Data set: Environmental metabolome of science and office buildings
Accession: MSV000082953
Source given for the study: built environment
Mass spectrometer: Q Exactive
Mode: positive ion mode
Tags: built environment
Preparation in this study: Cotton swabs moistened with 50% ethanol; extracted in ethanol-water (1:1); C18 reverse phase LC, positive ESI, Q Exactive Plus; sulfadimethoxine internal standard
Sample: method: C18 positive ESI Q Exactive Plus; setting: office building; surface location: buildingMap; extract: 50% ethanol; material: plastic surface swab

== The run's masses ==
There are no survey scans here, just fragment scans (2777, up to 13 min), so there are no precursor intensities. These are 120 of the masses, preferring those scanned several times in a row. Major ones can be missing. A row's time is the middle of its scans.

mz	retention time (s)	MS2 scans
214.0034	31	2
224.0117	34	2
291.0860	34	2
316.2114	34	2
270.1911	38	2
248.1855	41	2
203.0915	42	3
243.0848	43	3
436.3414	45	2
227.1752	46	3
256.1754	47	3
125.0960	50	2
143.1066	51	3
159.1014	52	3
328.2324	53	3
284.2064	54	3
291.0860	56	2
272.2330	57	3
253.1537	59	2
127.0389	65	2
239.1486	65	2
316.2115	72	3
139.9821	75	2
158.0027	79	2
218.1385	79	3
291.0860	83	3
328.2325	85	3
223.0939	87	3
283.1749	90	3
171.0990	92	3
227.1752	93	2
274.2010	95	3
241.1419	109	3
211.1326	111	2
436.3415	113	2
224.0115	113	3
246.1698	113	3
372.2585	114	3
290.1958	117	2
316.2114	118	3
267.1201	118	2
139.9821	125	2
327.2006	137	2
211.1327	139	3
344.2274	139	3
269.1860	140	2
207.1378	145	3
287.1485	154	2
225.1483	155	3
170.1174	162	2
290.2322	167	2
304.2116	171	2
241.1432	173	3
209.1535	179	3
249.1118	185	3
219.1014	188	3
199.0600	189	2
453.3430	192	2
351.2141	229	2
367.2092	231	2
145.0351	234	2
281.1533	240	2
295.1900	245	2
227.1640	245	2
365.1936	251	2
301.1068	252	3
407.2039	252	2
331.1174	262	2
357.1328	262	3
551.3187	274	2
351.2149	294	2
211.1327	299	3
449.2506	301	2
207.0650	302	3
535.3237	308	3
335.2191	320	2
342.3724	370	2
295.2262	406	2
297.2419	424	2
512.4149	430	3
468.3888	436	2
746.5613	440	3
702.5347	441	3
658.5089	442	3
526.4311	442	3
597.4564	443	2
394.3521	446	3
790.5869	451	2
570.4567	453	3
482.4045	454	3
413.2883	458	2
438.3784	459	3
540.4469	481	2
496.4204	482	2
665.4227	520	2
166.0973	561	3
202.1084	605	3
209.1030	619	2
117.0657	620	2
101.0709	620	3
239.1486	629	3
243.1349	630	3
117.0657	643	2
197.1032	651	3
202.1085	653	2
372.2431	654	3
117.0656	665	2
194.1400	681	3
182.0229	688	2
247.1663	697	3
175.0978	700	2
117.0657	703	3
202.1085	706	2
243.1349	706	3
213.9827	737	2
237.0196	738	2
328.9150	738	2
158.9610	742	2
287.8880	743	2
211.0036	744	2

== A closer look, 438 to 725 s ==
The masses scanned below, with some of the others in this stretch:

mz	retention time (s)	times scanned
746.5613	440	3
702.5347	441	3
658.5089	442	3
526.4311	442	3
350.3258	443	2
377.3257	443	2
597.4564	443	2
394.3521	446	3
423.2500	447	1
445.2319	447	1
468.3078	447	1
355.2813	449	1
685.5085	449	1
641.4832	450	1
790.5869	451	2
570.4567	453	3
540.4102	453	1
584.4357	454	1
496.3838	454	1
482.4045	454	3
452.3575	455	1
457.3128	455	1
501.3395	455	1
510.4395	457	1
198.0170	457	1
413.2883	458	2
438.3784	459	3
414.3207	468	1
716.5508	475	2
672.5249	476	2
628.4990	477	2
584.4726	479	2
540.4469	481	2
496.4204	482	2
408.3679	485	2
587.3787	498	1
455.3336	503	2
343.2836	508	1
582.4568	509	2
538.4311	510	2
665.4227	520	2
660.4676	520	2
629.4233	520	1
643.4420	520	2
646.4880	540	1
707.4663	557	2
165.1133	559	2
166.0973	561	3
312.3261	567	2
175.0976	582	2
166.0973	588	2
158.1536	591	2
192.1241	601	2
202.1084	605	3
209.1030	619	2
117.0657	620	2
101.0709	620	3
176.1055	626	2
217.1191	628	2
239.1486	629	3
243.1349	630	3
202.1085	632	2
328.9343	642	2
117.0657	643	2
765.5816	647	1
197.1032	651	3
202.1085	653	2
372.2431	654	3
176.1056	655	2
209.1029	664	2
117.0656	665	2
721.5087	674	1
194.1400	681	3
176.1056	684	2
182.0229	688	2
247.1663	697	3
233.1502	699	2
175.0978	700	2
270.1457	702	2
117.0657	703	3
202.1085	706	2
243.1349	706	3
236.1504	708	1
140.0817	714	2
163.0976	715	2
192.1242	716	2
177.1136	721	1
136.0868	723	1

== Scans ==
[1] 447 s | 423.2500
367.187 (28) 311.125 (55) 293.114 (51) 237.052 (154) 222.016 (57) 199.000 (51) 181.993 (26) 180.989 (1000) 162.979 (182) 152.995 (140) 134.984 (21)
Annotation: Likely dibutyl 2-dibutoxyphosphorylbutanedioate, CCCCOC(=O)CC(C(=O)OCCCC)P(=O)(OCCCC)OCCCC (C20H39O7P, [M+H]+).
Candidates for C20H39O7P [M+H]+, with the chance of each: dibutyl 2-dibutoxyphosphorylbutanedioate, CCCCOC(=O)CC(C(=O)OCCCC)P(=O)(OCCCC)OCCCC (75%); none of these (25%)

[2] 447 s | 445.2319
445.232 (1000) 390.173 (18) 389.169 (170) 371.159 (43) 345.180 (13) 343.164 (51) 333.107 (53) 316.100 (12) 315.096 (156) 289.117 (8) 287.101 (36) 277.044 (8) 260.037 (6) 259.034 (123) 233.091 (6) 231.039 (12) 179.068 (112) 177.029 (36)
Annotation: Comes out with scan 1, and the two masses fit one molecule, C20H39O7P, as [M+H]+ there and [M+Na]+ here. Neutral losses: C4H8 to 389.169. Tentatively dibutyl 2-dibutoxyphosphorylbutanedioate, CCCCOC(=O)CC(C(=O)OCCCC)P(=O)(OCCCC)OCCCC (C20H39O7P, [M+Na]+). Class: Organic phosphonic acids and derivatives.
Candidates for C20H39O7P [M+Na]+, with the chance of each: dibutyl 2-dibutoxyphosphorylbutanedioate, CCCCOC(=O)CC(C(=O)OCCCC)P(=O)(OCCCC)OCCCC (54%); CC(C)COC(=O)CC(C(=O)OCC(C)C)P(=O)(OCC(C)C)OCC(C)C (in silico) (6%); none of these (40%)

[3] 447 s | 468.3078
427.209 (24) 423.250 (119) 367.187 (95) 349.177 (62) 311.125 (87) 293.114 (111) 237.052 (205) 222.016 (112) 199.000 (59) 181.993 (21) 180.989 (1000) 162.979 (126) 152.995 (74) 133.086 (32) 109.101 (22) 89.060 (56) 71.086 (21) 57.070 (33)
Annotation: Neutral losses: C2H7N to 423.250. Likely formula C22H43O7P ([M+NH4]+, ion C22H47NO7P+).

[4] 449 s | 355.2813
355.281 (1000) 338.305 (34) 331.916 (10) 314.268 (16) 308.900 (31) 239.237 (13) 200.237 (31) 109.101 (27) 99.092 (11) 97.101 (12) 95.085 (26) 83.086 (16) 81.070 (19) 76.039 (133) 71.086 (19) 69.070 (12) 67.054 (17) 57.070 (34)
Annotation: Ion formula probably C19H40NaO4+. A better scan would help confirm this.

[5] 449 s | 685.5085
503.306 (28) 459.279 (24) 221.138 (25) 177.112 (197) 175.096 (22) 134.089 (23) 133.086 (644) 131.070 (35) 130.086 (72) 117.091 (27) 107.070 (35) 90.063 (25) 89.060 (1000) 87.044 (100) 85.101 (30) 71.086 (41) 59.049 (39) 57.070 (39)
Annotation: Ion formula probably C35H73O12+. This ion alone may not settle the call.

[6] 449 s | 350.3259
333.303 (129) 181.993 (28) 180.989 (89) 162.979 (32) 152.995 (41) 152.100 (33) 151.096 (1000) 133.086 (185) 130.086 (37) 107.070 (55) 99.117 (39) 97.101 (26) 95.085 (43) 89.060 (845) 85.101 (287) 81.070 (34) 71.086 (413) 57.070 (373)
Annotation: [M+NH4]+ of C19H40O4; a weak lead is 2-[2-(2-tridecoxyethoxy)ethoxy]ethanol, CCCCCCCCCCCCCOCCOCCOCCO or something close to it. Class: Organooxygen compounds.

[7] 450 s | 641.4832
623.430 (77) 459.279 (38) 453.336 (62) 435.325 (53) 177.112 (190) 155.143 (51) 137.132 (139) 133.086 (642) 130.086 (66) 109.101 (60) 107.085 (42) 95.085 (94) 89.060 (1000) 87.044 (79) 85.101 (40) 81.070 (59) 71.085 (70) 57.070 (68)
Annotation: Likely formula C33H68O11 ([M+H]+, ion C33H69O11+).
Candidates for C33H68O11 [M+H]+, with the chance of each: C13-Alcohol-10-ethoxylate, CCCCCCCCCCCCCOCCOCCOCCOCCOCCOCCOCCOCCOCCOCCO (16%); none of these (84%)

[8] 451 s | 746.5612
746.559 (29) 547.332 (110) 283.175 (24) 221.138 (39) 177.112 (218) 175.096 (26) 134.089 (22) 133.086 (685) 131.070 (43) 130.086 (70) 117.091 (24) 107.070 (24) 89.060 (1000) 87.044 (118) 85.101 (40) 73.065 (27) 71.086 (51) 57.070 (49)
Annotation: Ion formula probably C37H80NO13+. Class: Organooxygen compounds.
Candidates for C37H76O13 [M+NH4]+, with the chance of each: CCCCCCCCCCCCCOCCOCCOCCOCCOCCOCCOCCOCCOCCOCCOCCOCCO (16%); CCCCCCCCCCCC(C)OCCOCCOCCOCCOCCOCCOCCOCCOCCOCCOCCOCCO (in silico) (6%); none of these (78%)

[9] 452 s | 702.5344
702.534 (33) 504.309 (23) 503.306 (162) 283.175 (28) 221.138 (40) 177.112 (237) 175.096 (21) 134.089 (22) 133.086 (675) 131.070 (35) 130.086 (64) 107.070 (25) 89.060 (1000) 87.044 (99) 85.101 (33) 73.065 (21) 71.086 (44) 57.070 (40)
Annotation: Ion formula probably C35H76NO12+.
Candidates for C35H72O12 [M+NH4]+, with the chance of each: CCCCCCCCCCCCCOCCOCCOCCOCCOCCOCCOCCOCCOCCOCCOCCO (41%); none of these (59%)

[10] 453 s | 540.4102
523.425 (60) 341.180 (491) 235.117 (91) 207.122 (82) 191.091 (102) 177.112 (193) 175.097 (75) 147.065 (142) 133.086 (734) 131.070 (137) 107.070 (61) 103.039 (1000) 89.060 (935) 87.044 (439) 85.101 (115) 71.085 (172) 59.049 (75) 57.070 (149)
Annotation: [M+NH4]+ of C27H54O9; a weak lead is CCCCCCCCCCCCCOCCOCCOCCOCCOCCOCCOCC(=O)O or something close to it.

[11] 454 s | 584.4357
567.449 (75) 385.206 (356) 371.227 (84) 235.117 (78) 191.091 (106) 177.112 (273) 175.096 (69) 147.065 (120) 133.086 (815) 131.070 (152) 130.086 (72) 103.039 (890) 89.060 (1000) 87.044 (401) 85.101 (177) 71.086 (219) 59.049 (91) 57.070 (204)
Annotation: [M+NH4]+ of C29H58O10; a weak lead is CCCCCCCCCCCCCOCCOCCOCCOCCOCCOCCOCCOCC(=O)O or something close to it. Class: Carboxylic acids and derivatives.
Candidates for C29H58O10 [M+NH4]+, with the chance of each: CCCCCCCCCCCCCOCCOCCOCCOCCOCCOCCOCCOCC(=O)O (41%); none of these (59%)

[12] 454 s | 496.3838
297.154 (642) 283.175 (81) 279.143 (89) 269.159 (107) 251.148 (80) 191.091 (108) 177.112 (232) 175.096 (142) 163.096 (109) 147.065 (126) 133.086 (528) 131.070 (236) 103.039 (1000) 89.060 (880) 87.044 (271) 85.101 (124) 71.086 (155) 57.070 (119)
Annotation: [M+NH4]+ of C25H50O8; a weak lead is CCCCCCCCCCCCCOCCOCCOCCOCCOCCOCC(=O)O or something close to it. Class: Carboxylic acids and derivatives.

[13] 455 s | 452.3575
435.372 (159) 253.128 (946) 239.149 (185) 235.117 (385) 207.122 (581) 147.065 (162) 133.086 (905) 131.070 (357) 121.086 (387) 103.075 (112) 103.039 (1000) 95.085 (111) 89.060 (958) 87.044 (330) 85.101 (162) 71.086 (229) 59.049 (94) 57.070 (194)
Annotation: Likely formula C23H46O7 ([M+NH4]+, ion C23H50NO7+).
Candidates for C23H46O7 [M+NH4]+, with the chance of each: CCCCCCCCCCCCCOC(=O)COCCOCCOCCOCCO (22%); CCCCCCCCCCCCCOCCOCCOCCOCCOCC(=O)O (4%); none of these (74%)

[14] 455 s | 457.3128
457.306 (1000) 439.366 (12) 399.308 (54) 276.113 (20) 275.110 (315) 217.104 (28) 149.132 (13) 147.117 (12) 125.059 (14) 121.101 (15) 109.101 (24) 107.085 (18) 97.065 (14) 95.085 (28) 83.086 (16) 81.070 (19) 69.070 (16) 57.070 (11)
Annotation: Comes out with scan 13, and the two masses fit one molecule, C23H46O7, as [M+NH4]+ there and [M+Na]+ here. Going by this scan only: Fragments with one fitting formula: 109.101 C8H13+, 107.085 C8H11+, 95.085 C7H11+, 81.070 C6H9+, 69.070 C5H9+. No formula scored well. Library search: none.

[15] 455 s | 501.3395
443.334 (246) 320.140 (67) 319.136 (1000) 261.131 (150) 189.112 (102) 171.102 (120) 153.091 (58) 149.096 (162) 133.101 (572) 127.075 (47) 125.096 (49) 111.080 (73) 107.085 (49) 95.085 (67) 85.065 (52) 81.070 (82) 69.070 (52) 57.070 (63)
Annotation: Comes out with scan 12, and the two masses fit one molecule, C25H50O8, as [M+NH4]+ there and [M+Na]+ here. [M+Na]+ of C25H50O8; a weak lead is CCCCCCCCCCCCCOCCOCCOCCOCCOCCOCC(=O)O or something close to it. Class: Carboxylic acids and derivatives. This ion alone may not settle the call.

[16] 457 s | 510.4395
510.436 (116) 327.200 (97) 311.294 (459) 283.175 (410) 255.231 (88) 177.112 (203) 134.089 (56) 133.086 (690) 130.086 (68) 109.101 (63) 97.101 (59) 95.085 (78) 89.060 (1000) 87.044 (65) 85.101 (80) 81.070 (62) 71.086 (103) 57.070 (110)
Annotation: Fragments with one fitting formula: 133.086 C6H13O3+, 89.060 C4H9O2+, 85.101 C6H13+, 71.086 C5H11+, 57.070 C4H9+. No formula scored well. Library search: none.

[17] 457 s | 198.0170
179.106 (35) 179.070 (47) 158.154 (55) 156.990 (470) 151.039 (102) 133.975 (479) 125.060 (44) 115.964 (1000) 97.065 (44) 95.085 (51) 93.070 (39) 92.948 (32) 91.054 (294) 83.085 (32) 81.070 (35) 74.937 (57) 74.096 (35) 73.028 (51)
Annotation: Fragments with one fitting formula: 73.028 C3H5O2+. No formula scored well. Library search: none.

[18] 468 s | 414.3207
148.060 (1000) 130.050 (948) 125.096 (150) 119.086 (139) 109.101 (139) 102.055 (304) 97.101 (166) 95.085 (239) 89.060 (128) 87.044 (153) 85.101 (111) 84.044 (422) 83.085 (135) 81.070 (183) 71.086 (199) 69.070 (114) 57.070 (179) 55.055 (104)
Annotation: [M+H]+ of C23H43NO5; a weak lead is Glu-C18:0, CCCCCCCCCCCCCCCCCC(=O)NC(CCC(=O)O)C(=O)O or something close to it. Class: Carboxylic acids and derivatives.

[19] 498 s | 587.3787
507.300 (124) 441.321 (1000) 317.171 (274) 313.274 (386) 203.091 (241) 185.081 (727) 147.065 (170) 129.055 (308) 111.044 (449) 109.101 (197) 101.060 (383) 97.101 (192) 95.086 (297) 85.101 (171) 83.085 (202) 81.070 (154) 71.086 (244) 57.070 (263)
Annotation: Neutral losses: C6H10O4 to 441.321. Ion formula probably C31H55O10+.

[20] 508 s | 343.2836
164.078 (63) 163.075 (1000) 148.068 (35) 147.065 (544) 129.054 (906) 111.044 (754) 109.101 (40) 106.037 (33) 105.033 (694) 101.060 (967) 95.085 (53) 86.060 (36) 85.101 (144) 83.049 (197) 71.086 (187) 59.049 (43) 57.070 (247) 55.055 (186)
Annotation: Likely formula C20H38O4 ([M+H]+, ion C20H39O4+).
Candidates for C20H38O4 [M+H]+, with the chance of each: 6-oxo-6-tetradecoxyhexanoic acid, CCCCCCCCCCCCCCOC(=O)CCCCC(=O)O (45%); 6-(12-methyltridecoxy)-6-oxohexanoic acid, CC(C)CCCCCCCCCCCOC(=O)CCCCC(=O)O (5%); none of these (50%)

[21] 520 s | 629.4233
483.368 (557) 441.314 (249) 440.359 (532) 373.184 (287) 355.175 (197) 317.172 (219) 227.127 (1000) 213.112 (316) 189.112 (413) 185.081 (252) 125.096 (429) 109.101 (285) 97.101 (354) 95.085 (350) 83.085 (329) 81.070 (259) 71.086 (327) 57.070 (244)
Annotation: Ion formula probably C34H61O10+.

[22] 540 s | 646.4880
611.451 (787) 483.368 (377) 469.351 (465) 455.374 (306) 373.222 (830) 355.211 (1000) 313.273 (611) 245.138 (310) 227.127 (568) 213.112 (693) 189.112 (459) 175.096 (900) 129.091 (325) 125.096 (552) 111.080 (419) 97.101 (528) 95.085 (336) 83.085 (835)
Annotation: Neutral losses: H2O + NH3 to 611.451. Ion formula probably C35H68NO9+.

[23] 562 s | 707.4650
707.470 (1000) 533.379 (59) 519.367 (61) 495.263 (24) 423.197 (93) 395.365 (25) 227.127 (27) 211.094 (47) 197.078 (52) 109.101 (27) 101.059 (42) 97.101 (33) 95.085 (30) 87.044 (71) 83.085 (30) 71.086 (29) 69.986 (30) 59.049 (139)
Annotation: Fragments with one fitting formula: 101.059 C5H9O2+, 97.101 C7H13+, 95.085 C7H11+, 87.044 C4H7O2+, 59.049 C3H7O+. No formula scored well. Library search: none.

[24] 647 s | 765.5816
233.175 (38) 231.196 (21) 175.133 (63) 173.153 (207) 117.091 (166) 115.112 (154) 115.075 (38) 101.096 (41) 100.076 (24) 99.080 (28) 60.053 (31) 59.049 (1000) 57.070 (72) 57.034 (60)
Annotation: Fragments with one fitting formula: 173.153 C10H21O2+, 117.091 C6H13O2+, 115.112 C7H15O+, 59.049 C3H7O+, 57.070 C4H9+. No formula scored well. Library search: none.

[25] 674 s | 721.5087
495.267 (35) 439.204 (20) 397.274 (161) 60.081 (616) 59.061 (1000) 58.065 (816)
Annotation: Ion formula probably C44H70N2O4P+. This ion alone may not settle the call.

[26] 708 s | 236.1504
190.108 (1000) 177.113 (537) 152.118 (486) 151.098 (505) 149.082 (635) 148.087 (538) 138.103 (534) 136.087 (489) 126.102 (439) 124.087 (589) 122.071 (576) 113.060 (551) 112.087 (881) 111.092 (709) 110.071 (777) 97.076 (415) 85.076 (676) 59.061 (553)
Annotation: Neutral losses: C2H6O to 190.108. Ion formula probably C11H18N5O+. This ion alone may not settle the call.

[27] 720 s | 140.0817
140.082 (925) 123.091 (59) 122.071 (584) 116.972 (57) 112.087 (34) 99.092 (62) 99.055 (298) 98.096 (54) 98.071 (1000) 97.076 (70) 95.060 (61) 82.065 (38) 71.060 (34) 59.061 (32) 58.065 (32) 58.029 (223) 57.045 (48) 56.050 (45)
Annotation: The ion is C6H10N3O+.

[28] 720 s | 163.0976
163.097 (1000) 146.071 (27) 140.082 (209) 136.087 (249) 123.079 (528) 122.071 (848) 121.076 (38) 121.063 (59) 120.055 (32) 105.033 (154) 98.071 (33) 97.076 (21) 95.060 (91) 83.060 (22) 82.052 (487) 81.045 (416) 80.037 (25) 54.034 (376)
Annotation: The ion is C8H11N4+.

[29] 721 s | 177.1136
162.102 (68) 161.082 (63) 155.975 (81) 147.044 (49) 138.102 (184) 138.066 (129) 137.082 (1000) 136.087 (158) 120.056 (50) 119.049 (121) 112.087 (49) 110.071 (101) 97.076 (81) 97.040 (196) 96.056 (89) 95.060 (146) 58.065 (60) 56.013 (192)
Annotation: Ion formula probably C9H13N4+. A better scan would help confirm this.

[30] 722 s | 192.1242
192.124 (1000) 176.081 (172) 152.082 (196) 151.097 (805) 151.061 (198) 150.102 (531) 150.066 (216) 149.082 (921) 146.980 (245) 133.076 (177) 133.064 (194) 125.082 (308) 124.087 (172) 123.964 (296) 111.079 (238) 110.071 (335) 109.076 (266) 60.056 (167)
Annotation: The ion is C9H14N5+.

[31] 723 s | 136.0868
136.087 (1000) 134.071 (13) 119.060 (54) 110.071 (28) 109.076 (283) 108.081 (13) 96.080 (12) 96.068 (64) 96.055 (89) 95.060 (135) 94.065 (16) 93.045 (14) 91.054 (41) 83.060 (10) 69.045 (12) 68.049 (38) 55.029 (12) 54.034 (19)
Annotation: The ion is C7H10N3+.

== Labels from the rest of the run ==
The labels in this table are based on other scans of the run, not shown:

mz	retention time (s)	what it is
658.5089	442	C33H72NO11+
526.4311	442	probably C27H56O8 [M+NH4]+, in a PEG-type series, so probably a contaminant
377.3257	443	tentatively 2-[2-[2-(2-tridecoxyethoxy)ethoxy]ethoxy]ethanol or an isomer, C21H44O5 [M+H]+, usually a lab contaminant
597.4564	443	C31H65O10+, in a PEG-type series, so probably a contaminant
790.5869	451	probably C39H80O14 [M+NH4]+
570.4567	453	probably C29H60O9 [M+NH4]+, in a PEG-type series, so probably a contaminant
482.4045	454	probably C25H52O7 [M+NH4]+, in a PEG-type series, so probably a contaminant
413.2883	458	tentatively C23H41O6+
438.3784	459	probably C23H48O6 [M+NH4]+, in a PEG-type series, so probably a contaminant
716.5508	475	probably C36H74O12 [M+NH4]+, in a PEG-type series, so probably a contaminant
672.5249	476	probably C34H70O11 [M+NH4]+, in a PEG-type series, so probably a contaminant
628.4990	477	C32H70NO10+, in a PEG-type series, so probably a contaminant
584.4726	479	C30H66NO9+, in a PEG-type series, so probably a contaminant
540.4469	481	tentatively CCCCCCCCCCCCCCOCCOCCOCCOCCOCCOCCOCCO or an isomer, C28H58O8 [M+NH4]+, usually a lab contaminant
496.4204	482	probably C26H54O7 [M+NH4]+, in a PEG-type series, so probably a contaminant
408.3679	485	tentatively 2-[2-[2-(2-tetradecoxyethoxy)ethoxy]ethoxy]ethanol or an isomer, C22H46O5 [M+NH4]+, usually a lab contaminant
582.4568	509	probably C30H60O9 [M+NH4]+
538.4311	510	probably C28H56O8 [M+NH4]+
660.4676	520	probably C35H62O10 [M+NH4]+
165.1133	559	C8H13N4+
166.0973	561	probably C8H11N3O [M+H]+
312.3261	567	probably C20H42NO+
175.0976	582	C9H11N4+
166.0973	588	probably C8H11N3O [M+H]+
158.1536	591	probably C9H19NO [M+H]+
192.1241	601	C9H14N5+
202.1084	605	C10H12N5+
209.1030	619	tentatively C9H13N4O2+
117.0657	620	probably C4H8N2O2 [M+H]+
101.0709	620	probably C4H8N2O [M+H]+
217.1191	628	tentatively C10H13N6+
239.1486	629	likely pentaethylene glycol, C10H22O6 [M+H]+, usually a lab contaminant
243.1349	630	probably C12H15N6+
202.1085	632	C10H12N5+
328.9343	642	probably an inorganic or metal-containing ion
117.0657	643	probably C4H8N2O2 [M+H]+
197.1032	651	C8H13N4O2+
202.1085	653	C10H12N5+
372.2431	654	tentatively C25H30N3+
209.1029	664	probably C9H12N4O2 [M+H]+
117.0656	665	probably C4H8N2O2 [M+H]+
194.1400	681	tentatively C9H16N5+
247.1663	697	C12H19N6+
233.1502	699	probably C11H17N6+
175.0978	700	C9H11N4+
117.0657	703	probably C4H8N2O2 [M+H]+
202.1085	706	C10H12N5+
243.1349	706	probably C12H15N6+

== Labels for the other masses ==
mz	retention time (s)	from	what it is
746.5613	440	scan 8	tentatively C37H80NO13+
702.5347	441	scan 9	tentatively C35H76NO12+
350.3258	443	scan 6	tentatively 2-[2-(2-tridecoxyethoxy)ethoxy]ethanol or an isomer, C19H40O4 [M+NH4]+, usually a lab contaminant
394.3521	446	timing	probably [M+NH4]+ of the molecule that gives 377.3257 (C21H44O5), usually a lab contaminant
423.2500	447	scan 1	likely dibutyl 2-dibutoxyphosphorylbutanedioate, C20H39O7P [M+H]+, usually a lab contaminant
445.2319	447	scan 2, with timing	probably [M+Na]+ of the molecule that gives 423.2500 (likely dibutyl 2-dibutoxyphosphorylbutanedioate), usually a lab contaminant
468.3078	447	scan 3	probably C22H43O7P [M+NH4]+
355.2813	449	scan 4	tentatively C19H40NaO4+
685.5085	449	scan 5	tentatively C35H73O12+, in a PEG-type series, so probably a contaminant
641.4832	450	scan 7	probably C33H68O11 [M+H]+, in a PEG-type series, so probably a contaminant
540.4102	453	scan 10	tentatively CCCCCCCCCCCCCOCCOCCOCCOCCOCCOCCOCC(=O)O or an isomer, C27H54O9 [M+NH4]+, usually a lab contaminant
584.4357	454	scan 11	tentatively CCCCCCCCCCCCCOCCOCCOCCOCCOCCOCCOCCOCC(=O)O or an isomer, C29H58O10 [M+NH4]+, usually a lab contaminant
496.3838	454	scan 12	tentatively CCCCCCCCCCCCCOCCOCCOCCOCCOCCOCC(=O)O or an isomer, C25H50O8 [M+NH4]+, usually a lab contaminant
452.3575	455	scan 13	probably C23H46O7 [M+NH4]+, in a PEG-type series, so probably a contaminant
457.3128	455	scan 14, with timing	probably [M+Na]+ of the molecule that gives 452.3575 (C23H46O7), in a PEG-type series, so probably a contaminant
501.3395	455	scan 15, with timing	probably [M+Na]+ of the molecule that gives 496.3838 (tentatively CCCCCCCCCCCCCOCCOCCOCCOCCOCCOCC(=O)O or an isomer), usually a lab contaminant
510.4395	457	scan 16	unknown
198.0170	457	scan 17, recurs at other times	unknown (perhaps background, or a peak's tail)
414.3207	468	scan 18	tentatively Glu-C18:0 or an isomer, C23H43NO5 [M+H]+
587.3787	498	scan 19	tentatively C31H55O10+
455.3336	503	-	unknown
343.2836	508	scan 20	probably C20H38O4 [M+H]+
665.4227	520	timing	probably [M+Na]+ of the molecule that gives 660.4676 (C35H62O10)
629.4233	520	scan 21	tentatively C34H61O10+
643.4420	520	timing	probably [M+H]+ of the molecule that gives 660.4676 (C35H62O10)
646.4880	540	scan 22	tentatively C35H68NO9+
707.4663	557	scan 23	unknown
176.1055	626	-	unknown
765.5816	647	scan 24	unknown
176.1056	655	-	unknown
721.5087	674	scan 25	tentatively C44H70N2O4P+
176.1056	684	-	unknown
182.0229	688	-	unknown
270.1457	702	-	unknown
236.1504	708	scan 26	tentatively C11H18N5O+
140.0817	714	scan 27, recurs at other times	C6H10N3O+ (perhaps background, or a peak's tail)
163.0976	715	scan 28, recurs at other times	C8H11N4+ (perhaps background, or a peak's tail)
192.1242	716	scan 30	C9H14N5+
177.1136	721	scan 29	tentatively C9H13N4+
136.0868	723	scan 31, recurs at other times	C7H10N3+ (perhaps background, or a peak's tail)

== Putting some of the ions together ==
- At 443 s, 2 masses probably come from one molecule, tentatively 2-[2-[2-(2-tridecoxyethoxy)ethoxy]ethoxy]ethanol or an isomer (C21H44O5), usually a lab contaminant: 377.3257 [M+H]+ and 394.3521 [M+NH4]+.
- At 447 s, 2 masses probably come from one molecule, likely dibutyl 2-dibutoxyphosphorylbutanedioate (C20H39O7P), usually a lab contaminant: 423.2500 [M+H]+ and 445.2319 [M+Na]+.
- At 454 s, 2 masses probably come from one molecule, tentatively CCCCCCCCCCCCCOCCOCCOCCOCCOCCOCC(=O)O or an isomer (C25H50O8), usually a lab contaminant: 496.3838 [M+NH4]+ and 501.3395 [M+Na]+.
- At 455 s, 2 masses probably come from one molecule, C23H46O7, in a PEG-type series, so probably a contaminant: 452.3575 [M+NH4]+ and 457.3128 [M+Na]+.
- At 520 s, 3 masses probably come from one molecule, C35H62O10: 660.4676 [M+NH4]+, 643.4420 [M+H]+ and 665.4227 [M+Na]+.